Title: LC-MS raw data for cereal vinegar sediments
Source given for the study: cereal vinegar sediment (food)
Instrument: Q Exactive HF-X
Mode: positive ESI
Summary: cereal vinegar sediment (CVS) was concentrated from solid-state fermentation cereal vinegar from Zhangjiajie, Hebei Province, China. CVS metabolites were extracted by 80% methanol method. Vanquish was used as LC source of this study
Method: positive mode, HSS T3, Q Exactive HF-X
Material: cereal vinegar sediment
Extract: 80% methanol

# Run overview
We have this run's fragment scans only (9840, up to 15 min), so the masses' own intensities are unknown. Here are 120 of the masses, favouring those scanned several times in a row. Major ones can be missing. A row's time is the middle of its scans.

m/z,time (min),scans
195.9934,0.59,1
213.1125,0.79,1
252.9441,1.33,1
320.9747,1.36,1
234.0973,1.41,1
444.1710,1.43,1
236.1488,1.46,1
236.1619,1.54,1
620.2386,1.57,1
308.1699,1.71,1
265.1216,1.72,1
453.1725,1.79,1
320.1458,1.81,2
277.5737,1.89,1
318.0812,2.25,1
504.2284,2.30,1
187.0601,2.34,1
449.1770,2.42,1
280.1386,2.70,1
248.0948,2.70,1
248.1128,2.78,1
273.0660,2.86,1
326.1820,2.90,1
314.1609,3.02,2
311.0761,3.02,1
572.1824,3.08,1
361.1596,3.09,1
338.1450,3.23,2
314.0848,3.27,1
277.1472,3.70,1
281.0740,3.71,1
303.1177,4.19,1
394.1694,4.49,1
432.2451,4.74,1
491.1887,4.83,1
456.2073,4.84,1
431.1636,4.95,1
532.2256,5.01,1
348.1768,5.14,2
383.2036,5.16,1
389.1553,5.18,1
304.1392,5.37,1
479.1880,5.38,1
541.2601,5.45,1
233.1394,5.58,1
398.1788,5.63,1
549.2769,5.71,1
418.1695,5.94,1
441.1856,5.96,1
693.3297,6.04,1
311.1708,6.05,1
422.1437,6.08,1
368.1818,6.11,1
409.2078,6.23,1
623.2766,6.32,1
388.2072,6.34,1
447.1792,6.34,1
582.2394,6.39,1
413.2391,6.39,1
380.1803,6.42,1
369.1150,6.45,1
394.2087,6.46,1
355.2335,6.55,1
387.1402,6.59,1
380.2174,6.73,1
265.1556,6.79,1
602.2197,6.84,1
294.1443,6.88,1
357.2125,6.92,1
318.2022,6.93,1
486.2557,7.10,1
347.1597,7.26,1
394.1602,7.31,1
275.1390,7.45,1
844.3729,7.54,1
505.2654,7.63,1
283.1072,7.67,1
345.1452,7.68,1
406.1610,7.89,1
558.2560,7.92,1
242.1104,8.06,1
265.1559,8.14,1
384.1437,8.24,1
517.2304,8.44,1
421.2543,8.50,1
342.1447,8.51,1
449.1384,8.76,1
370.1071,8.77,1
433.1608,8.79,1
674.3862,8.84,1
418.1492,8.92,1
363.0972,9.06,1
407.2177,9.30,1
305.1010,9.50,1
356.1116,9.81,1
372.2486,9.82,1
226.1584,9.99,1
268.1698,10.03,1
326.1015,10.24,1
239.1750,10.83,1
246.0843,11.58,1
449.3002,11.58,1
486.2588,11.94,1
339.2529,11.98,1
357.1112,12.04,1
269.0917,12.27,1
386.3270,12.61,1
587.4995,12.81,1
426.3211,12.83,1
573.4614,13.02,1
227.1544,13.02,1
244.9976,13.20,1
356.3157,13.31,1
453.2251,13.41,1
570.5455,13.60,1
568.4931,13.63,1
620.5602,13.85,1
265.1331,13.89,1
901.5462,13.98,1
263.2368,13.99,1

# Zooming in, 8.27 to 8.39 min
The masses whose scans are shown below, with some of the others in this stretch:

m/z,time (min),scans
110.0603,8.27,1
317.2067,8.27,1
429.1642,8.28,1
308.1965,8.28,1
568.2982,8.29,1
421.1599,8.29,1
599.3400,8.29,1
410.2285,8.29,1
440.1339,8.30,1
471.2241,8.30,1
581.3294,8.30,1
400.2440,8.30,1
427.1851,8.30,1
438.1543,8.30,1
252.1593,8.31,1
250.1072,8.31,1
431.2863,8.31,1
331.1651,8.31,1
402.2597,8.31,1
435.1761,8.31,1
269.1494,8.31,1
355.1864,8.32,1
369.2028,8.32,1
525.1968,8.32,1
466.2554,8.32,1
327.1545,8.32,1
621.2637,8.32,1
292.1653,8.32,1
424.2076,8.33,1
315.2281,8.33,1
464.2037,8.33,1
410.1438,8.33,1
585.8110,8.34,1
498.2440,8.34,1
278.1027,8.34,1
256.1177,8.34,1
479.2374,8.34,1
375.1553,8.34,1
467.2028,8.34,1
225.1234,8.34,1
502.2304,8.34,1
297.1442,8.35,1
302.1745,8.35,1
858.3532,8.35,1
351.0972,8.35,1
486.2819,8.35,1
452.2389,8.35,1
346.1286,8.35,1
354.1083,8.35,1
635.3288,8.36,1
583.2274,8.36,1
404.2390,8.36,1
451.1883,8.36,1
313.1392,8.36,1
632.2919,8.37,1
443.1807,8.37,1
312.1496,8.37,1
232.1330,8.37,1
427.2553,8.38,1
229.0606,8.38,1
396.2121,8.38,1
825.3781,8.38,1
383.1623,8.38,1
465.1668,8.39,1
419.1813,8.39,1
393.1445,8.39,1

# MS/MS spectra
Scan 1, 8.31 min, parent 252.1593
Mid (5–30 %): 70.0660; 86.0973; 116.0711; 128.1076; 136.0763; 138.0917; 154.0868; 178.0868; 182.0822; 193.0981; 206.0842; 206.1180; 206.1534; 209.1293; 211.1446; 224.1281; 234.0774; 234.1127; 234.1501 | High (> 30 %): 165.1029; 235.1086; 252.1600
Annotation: C14H22NO3+; most likely C14H21NO3 as [M+H]+. No structure assigned.

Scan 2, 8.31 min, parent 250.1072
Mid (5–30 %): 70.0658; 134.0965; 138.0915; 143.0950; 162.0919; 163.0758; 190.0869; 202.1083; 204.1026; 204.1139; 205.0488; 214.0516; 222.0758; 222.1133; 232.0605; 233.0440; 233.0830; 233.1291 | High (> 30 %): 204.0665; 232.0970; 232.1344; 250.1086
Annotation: C13H16NO4+; most likely C13H15NO4 as [M+H]+. No structure assigned.
Peak assignments:
250.1086: C13H16NO4+ (precursor)
232.0970: C13H14NO3+
222.1133: C12H16NO3+
204.1026: C12H14NO2+
204.0665: C11H10NO3+
190.0869: C11H12NO2+
163.0758: C10H11O2+
162.0919: C10H12NO+
138.0915: C8H12NO+
134.0965: C9H12N+
70.0658: C4H8N+

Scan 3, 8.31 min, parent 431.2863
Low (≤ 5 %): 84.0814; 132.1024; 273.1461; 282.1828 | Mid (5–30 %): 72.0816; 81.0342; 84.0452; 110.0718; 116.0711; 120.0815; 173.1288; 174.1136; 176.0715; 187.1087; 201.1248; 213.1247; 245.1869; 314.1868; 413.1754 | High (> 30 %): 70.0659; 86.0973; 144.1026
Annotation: Ion formula C20H39N4O6+; adduct and structure open. This ion alone may not settle the call.
Peak assignments:
314.1868: C18H24N3O2+
273.1461: C12H21N2O5+
245.1869: C12H25N2O3+
213.1247: C10H17N2O3+
201.1248: C9H17N2O3+
187.1087: C8H15N2O3+
176.0715: C10H10NO2+
174.1136: C8H16NO3+
173.1288: C8H17N2O2+
144.1026: C7H14NO2+
132.1024: C6H14NO2+
120.0815: C8H10N+
116.0711: C5H10NO2+
110.0718: C5H8N3+
86.0973: C5H12N+
84.0814: C5H10N+
84.0452: C4H6NO+
81.0342: C5H5O+
72.0816: C4H10N+
70.0659: C4H8N+

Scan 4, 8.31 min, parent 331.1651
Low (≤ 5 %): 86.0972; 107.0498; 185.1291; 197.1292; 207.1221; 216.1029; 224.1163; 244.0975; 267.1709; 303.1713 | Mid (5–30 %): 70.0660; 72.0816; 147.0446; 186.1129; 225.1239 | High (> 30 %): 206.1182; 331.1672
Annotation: C18H23N2O4+; most likely C18H22N2O4 as [M+H]+. No structure assigned.
Peak assignments:
331.1672: C18H23N2O4+ (precursor)
303.1713: C17H23N2O3+
244.0975: C14H14NO3+
225.1239: C11H17N2O3+
216.1029: C13H14NO2+
206.1182: C12H16NO2+
186.1129: C9H16NO3+
185.1291: C9H17N2O2+
147.0446: C9H7O2+
107.0498: C7H7O+
72.0816: C4H10N+
70.0660: C4H8N+

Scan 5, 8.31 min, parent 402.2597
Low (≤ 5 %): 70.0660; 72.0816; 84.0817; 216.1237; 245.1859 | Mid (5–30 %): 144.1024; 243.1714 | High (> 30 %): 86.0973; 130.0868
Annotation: C19H36N3O6+; most likely C19H35N3O6 as [M+H]+. No structure assigned.
Peak assignments:
243.1714: C12H23N2O3+
144.1024: C7H14NO2+
130.0868: C6H12NO2+
86.0973: C5H12N+
70.0660: C4H8N+

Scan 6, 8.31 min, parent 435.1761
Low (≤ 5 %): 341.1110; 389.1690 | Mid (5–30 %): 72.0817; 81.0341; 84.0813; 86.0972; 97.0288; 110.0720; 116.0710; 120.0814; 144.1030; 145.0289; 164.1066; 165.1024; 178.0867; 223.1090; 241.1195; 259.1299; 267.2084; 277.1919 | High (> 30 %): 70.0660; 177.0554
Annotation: C21H27N2O8+; most likely C21H26N2O8 as [M+H]+. No structure assigned.
Peak assignments:
259.1299: C11H19N2O5+
241.1195: C11H17N2O4+
223.1090: C11H15N2O3+
178.0867: C10H12NO2+
177.0554: C10H9O3+
165.1024: C9H13N2O+
145.0289: C9H5O2+
144.1030: C7H14NO2+
120.0814: C8H10N+
116.0710: C5H10NO2+
97.0288: C5H5O2+
86.0972: C5H12N+
84.0813: C5H10N+
81.0341: C5H5O+
72.0817: C4H10N+
70.0660: C4H8N+

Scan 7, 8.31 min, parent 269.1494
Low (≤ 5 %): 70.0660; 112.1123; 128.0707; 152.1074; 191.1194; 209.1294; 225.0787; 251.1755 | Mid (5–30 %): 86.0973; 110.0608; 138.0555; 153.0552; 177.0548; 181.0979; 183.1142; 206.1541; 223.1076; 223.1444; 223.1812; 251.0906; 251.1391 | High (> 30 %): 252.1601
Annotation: C13H21N2O4+; most likely C13H20N2O4 as [M+H]+. No structure assigned.

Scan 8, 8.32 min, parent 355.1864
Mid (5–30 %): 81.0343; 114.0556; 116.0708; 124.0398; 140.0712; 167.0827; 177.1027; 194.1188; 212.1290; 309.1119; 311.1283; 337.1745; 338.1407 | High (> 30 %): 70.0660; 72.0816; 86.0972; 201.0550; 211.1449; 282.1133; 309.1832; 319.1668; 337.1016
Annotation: Tentative composition C17H27N2O6+.
Ranked candidates for C17H26N2O6 [M+H]+:
CC(C)CC1C(=O)N2CCCC2C2(O)OC(C(=O)O)(C(C)C)C(=O)N12: 15%
something else: 85%
Peak assignments:
319.1668: C17H23N2O4+
309.1832: C16H25N2O4+
212.1290: C11H18NO3+
211.1449: C11H19N2O2+
194.1188: C11H16NO2+
177.1027: C10H13N2O+
167.0827: C8H11N2O2+
140.0712: C7H10NO2+
124.0398: C6H6NO2+
116.0708: C5H10NO2+
114.0556: C5H8NO2+
86.0972: C5H12N+
81.0343: C5H5O+
72.0816: C4H10N+
70.0660: C4H8N+

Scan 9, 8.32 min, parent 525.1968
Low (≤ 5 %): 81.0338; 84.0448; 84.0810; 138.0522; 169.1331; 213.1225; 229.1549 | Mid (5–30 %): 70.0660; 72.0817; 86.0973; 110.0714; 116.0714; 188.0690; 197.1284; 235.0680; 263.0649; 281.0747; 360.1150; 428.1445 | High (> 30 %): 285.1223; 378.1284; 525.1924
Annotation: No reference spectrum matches. No formula scored well. By mass alone: 116.0714 C5H10NO2+, 110.0714 C5H8N3+, 86.0973 C5H12N+, 84.0810 C5H10N+, 84.0448 C4H6NO+, 81.0338 C5H5O+. Commonly read as 86.0973 (leucine or isoleucine immonium), though other structures fit.

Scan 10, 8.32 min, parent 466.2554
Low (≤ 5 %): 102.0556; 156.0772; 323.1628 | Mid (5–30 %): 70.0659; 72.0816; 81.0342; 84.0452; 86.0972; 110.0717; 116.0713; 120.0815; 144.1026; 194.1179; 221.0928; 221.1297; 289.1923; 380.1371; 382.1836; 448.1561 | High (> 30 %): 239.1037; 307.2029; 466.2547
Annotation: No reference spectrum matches. Tentative formulas, best first: C23H36N3O7+ 0.25. By mass alone: 156.0772 C6H10N3O2+, 144.1026 C7H14NO2+, 120.0815 C8H10N+, 116.0713 C5H10NO2+, 110.0717 C5H8N3+, 102.0556 C4H8NO2+, 86.0972 C5H12N+, 84.0452 C4H6NO+, 81.0342 C5H5O+, 72.0816 C4H10N+, 70.0659 C4H8N+. Commonly read as 110.0717 (histidine immonium), 86.0972 (leucine or isoleucine immonium), 70.0659 (proline immonium), though other structures fit.

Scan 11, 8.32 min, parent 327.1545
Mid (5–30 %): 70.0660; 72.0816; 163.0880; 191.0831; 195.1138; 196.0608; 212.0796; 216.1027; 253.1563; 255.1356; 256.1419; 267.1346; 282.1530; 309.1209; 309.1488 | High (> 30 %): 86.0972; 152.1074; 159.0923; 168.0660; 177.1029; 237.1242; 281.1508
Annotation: C15H23N2O6+; most likely C15H22N2O6 as [M+H]+. No structure assigned.
Peak assignments:
281.1508: C14H21N2O4+
267.1346: C13H19N2O4+
255.1356: C12H19N2O4+
253.1563: C13H21N2O3+
237.1242: C12H17N2O3+
216.1027: C13H14NO2+
196.0608: C9H10NO4+
195.1138: C10H15N2O2+
191.0831: C10H11N2O2+
177.1029: C10H13N2O+
168.0660: C8H10NO3+
163.0880: C9H11N2O+
159.0923: C10H11N2+
152.1074: C9H14NO+
86.0972: C5H12N+
72.0816: C4H10N+
70.0660: C4H8N+

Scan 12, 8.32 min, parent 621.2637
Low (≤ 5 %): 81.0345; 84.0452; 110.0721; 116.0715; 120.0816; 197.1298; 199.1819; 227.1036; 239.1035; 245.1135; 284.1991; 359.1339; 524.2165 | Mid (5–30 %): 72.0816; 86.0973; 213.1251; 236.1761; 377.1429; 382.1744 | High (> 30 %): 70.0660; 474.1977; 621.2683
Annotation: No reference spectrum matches. No formula scored well. By mass alone: 120.0816 C8H10N+, 116.0715 C5H10NO2+, 110.0721 C5H8N3+, 86.0973 C5H12N+, 84.0452 C4H6NO+, 72.0816 C4H10N+, 70.0660 C4H8N+. Commonly read as 86.0973 (leucine or isoleucine immonium), 70.0660 (proline immonium), though other structures fit.

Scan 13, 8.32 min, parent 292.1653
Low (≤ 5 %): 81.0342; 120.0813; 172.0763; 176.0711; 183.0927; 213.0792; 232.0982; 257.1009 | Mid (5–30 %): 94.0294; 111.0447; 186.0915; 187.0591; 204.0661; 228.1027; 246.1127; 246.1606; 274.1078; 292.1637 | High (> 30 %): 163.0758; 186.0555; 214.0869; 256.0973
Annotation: Tentative composition C15H22N3O3+. Some main peaks are unassigned, so the spectrum may be mixed.

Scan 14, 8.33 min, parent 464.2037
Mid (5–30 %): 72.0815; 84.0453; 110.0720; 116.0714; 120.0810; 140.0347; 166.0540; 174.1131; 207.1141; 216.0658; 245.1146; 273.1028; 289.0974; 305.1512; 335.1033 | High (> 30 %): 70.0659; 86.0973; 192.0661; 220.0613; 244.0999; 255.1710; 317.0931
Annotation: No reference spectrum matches. No formula scored well. By mass alone: 174.1131 C8H16NO3+, 140.0347 C6H6NO3+, 120.0810 C8H10N+, 116.0714 C5H10NO2+, 110.0720 C5H8N3+, 86.0973 C5H12N+, 84.0453 C4H6NO+, 72.0815 C4H10N+, 70.0659 C4H8N+. Commonly read as 86.0973 (leucine or isoleucine immonium), 84.0453 (glutamate or glutamine fragment), 70.0659 (proline immonium), though other structures fit.

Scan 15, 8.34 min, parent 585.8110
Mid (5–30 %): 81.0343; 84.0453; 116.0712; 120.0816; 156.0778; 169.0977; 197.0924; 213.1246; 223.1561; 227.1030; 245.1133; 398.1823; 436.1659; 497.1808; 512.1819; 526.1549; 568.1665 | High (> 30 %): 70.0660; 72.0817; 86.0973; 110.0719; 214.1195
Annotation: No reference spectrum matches. No formula scored well. By mass alone: 169.0977 C8H13N2O2+, 156.0778 C6H10N3O2+, 120.0816 C8H10N+, 116.0712 C5H10NO2+, 110.0719 C5H8N3+, 86.0973 C5H12N+, 84.0453 C4H6NO+, 81.0343 C5H5O+. Commonly read as 120.0816 (phenylalanine immonium), 110.0719 (histidine immonium), 86.0973 (leucine or isoleucine immonium), though other structures fit.

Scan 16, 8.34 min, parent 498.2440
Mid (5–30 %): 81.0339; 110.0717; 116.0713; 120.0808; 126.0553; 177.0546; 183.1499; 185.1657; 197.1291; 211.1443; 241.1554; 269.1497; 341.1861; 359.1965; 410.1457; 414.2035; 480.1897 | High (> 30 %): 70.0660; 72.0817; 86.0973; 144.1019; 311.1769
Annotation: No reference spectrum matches. No formula scored well. By mass alone: 126.0553 C6H8NO2+, 116.0713 C5H10NO2+, 110.0717 C5H8N3+, 86.0973 C5H12N+, 81.0339 C5H5O+, 70.0660 C4H8N+. Commonly read as 110.0717 (histidine immonium), 86.0973 (leucine or isoleucine immonium), 70.0660 (proline immonium), though other structures fit.

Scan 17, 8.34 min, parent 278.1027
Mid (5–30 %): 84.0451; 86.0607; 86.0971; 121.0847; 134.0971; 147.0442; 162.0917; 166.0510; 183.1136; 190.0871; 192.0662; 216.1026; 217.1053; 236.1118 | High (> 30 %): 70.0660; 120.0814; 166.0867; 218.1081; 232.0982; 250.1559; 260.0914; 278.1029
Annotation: Tentative composition C14H16NO5+. A better scan would help confirm this.
Peak assignments:
278.1029: C14H16NO5+ (precursor)
232.0982: C13H14NO3+
216.1026: C13H14NO2+
192.0662: C10H10NO3+
190.0871: C11H12NO2+
166.0867: C9H12NO2+
166.0510: C8H8NO3+
162.0917: C10H12NO+
147.0442: C9H7O2+
134.0971: C9H12N+
120.0814: C8H10N+
86.0607: C4H8NO+
84.0451: C4H6NO+
70.0660: C4H8N+

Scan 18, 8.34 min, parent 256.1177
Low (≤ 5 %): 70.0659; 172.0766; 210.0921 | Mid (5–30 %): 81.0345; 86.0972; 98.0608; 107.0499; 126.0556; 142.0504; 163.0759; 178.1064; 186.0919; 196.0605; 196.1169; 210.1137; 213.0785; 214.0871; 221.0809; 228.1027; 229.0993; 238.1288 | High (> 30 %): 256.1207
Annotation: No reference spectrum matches. No formula scored well. Mass differences fit H2O + NH3 to 221.0809, CH2O2 to 210.1137. By mass alone: 142.0504 C6H8NO3+, 126.0556 C6H8NO2+, 107.0499 C7H7O+, 98.0608 C5H8NO+, 86.0972 C5H12N+, 70.0659 C4H8N+. Commonly read as 86.0972 (leucine or isoleucine immonium), 70.0659 (proline immonium), though other structures fit.

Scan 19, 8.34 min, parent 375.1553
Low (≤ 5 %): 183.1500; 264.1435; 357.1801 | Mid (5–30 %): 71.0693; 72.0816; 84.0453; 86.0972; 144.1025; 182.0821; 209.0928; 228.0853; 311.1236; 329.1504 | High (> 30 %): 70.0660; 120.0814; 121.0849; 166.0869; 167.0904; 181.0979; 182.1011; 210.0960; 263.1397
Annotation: Tentative composition C19H23N2O6+.
Peak assignments:
329.1504: C18H21N2O4+
263.1397: C14H19N2O3+
209.0928: C10H13N2O3+
182.0821: C9H12NO3+
181.0979: C9H13N2O2+
166.0869: C9H12NO2+
144.1025: C7H14NO2+
120.0814: C8H10N+
86.0972: C5H12N+
84.0453: C4H6NO+
72.0816: C4H10N+
70.0660: C4H8N+

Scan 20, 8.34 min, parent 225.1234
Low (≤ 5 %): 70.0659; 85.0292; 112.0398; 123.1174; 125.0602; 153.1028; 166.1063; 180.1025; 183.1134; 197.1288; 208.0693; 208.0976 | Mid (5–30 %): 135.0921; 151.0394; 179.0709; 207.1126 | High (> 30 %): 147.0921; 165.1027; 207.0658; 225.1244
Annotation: C11H17N2O3+; most likely C11H16N2O3 as [M+H]+. No structure assigned.
Peak assignments:
225.1244: C11H17N2O3+ (precursor)
208.0976: C11H14NO3+
183.1134: C9H15N2O2+
180.1025: C10H14NO2+
179.0709: C10H11O3+
165.1027: C9H13N2O+
151.0394: C8H7O3+
147.0921: C9H11N2+
135.0921: C8H11N2+

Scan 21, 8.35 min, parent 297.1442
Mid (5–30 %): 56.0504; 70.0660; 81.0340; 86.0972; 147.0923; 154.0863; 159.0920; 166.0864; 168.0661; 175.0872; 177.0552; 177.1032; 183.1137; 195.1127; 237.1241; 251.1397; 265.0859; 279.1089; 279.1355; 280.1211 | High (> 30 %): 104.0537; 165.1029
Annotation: Tentative composition C14H21N2O5+.
Peak assignments:
279.1355: C14H19N2O4+
251.1397: C13H19N2O3+
237.1241: C12H17N2O3+
195.1127: C10H15N2O2+
183.1137: C9H15N2O2+
177.1032: C10H13N2O+
177.0552: C10H9O3+
175.0872: C10H11N2O+
168.0661: C8H10NO3+
166.0864: C9H12NO2+
165.1029: C9H13N2O+
159.0920: C10H11N2+
154.0863: C8H12NO2+
147.0923: C9H11N2+
86.0972: C5H12N+
81.0340: C5H5O+
70.0660: C4H8N+
56.0504: C3H6N+

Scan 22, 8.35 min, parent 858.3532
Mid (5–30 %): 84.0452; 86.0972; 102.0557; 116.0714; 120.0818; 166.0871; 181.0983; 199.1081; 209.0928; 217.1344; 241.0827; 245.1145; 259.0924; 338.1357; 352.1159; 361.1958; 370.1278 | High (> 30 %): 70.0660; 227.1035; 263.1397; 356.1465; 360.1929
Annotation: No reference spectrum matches. No formula scored well. By mass alone: 166.0871 C9H12NO2+, 120.0818 C8H10N+, 116.0714 C5H10NO2+, 102.0557 C4H8NO2+, 86.0972 C5H12N+, 84.0452 C4H6NO+, 70.0660 C4H8N+. Commonly read as 70.0660 (proline immonium), though other structures fit.

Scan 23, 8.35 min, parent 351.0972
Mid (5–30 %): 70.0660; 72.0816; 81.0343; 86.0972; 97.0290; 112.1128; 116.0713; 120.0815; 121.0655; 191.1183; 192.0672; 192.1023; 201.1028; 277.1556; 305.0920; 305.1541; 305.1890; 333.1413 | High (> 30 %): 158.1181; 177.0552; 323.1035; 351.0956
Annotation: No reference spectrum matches. No formula scored well. Mass differences fit CO to 323.1035. By mass alone: 158.1181 C8H16NO2+, 121.0655 C8H9O+, 120.0815 C8H10N+, 116.0713 C5H10NO2+, 112.1128 C7H14N+, 97.0290 C5H5O2+, 86.0972 C5H12N+, 81.0343 C5H5O+, 72.0816 C4H10N+. Commonly read as 120.0815 (phenylalanine immonium), 86.0972 (leucine or isoleucine immonium), though other structures fit.

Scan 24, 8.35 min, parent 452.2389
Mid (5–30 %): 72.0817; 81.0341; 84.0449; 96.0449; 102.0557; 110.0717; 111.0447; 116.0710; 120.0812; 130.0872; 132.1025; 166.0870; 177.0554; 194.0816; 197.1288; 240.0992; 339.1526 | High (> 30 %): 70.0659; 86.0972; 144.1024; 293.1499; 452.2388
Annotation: Tentative composition C22H34N3O7+.
Peak assignments:
452.2388: C22H34N3O7+ (precursor)
293.1499: C15H21N2O4+
240.0992: C10H14N3O4+
197.1288: C10H17N2O2+
194.0816: C10H12NO3+
177.0554: C10H9O3+
166.0870: C9H12NO2+
144.1024: C7H14NO2+
132.1025: C6H14NO2+
130.0872: C6H12NO2+
120.0812: C8H10N+
116.0710: C5H10NO2+
111.0447: C6H7O2+
110.0717: C5H8N3+
102.0557: C4H8NO2+
96.0449: C5H6NO+
86.0972: C5H12N+
84.0449: C4H6NO+
81.0341: C5H5O+
72.0817: C4H10N+
70.0659: C4H8N+

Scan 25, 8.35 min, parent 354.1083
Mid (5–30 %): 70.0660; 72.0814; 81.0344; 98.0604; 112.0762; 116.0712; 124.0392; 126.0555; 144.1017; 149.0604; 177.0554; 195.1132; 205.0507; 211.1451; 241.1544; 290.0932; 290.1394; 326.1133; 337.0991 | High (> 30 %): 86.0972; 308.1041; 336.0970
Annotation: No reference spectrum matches. No formula scored well. Mass differences fit CH2O2 to 308.1041, CH2O2 + H2O to 290.0932. By mass alone: 126.0555 C6H8NO2+, 116.0712 C5H10NO2+, 112.0762 C6H10NO+, 98.0604 C5H8NO+, 86.0972 C5H12N+, 72.0814 C4H10N+, 70.0660 C4H8N+. Commonly read as 86.0972 (leucine or isoleucine immonium), 70.0660 (proline immonium), though other structures fit.

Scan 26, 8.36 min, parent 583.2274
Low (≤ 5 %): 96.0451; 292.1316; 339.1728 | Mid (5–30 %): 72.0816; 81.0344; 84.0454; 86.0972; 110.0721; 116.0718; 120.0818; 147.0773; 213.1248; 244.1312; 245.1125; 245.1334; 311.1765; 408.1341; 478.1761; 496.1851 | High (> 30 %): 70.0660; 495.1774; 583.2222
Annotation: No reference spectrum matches. Tentative formulas, best first: C30H35N2O10+ 0.45. By mass alone: 147.0773 C5H11N2O3+, 120.0818 C8H10N+, 110.0721 C5H8N3+, 86.0972 C5H12N+, 81.0344 C5H5O+, 72.0816 C4H10N+, 70.0660 C4H8N+. Commonly read as 86.0972 (leucine or isoleucine immonium), 70.0660 (proline immonium), though other structures fit.

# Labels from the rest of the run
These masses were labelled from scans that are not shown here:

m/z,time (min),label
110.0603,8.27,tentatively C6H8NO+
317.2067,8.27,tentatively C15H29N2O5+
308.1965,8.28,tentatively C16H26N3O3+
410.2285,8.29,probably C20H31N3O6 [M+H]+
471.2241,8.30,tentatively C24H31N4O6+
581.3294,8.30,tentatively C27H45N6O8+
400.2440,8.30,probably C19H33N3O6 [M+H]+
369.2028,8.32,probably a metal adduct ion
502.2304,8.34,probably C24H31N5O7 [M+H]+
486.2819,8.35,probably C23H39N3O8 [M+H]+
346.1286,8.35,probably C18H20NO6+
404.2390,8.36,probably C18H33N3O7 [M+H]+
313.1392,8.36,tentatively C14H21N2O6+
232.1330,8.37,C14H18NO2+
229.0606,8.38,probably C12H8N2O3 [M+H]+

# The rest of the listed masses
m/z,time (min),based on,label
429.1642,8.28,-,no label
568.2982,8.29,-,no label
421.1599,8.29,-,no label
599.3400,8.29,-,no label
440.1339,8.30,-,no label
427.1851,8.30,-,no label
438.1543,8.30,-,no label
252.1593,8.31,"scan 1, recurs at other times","probably C14H21NO3 [M+H]+ (perhaps background, or a peak's tail)"
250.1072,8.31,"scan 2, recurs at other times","probably C13H15NO4 [M+H]+ (perhaps background, or a peak's tail)"
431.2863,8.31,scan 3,probably C20H39N4O6+
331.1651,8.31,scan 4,probably C18H22N2O4 [M+H]+
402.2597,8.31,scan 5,probably C19H35N3O6 [M+H]+
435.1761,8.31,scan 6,probably C21H26N2O8 [M+H]+
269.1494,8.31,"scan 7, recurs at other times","probably C13H20N2O4 [M+H]+ (perhaps background, or a peak's tail)"
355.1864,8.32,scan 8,tentatively C17H27N2O6+
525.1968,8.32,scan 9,no label
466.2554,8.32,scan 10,no label
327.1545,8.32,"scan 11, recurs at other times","probably C15H22N2O6 [M+H]+ (perhaps background, or a peak's tail)"
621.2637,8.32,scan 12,no label
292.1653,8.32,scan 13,tentatively C15H22N3O3+ (the spectrum may be mixed)
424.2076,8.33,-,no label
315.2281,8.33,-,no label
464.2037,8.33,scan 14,no label
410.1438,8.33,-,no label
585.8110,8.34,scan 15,no label
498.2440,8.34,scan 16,no label
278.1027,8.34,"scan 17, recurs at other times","tentatively C14H16NO5+ (perhaps background, or a peak's tail)"
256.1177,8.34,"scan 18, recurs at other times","no label (perhaps background, or a peak's tail)"
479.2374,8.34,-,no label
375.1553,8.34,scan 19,tentatively C19H23N2O6+
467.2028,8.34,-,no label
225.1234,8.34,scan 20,probably C11H16N2O3 [M+H]+
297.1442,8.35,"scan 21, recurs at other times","tentatively C14H21N2O5+ (perhaps background, or a peak's tail)"
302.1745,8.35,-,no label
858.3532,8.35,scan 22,no label
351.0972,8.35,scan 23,no label
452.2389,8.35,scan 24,tentatively C22H34N3O7+
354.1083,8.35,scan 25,no label
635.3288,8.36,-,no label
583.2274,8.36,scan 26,no label
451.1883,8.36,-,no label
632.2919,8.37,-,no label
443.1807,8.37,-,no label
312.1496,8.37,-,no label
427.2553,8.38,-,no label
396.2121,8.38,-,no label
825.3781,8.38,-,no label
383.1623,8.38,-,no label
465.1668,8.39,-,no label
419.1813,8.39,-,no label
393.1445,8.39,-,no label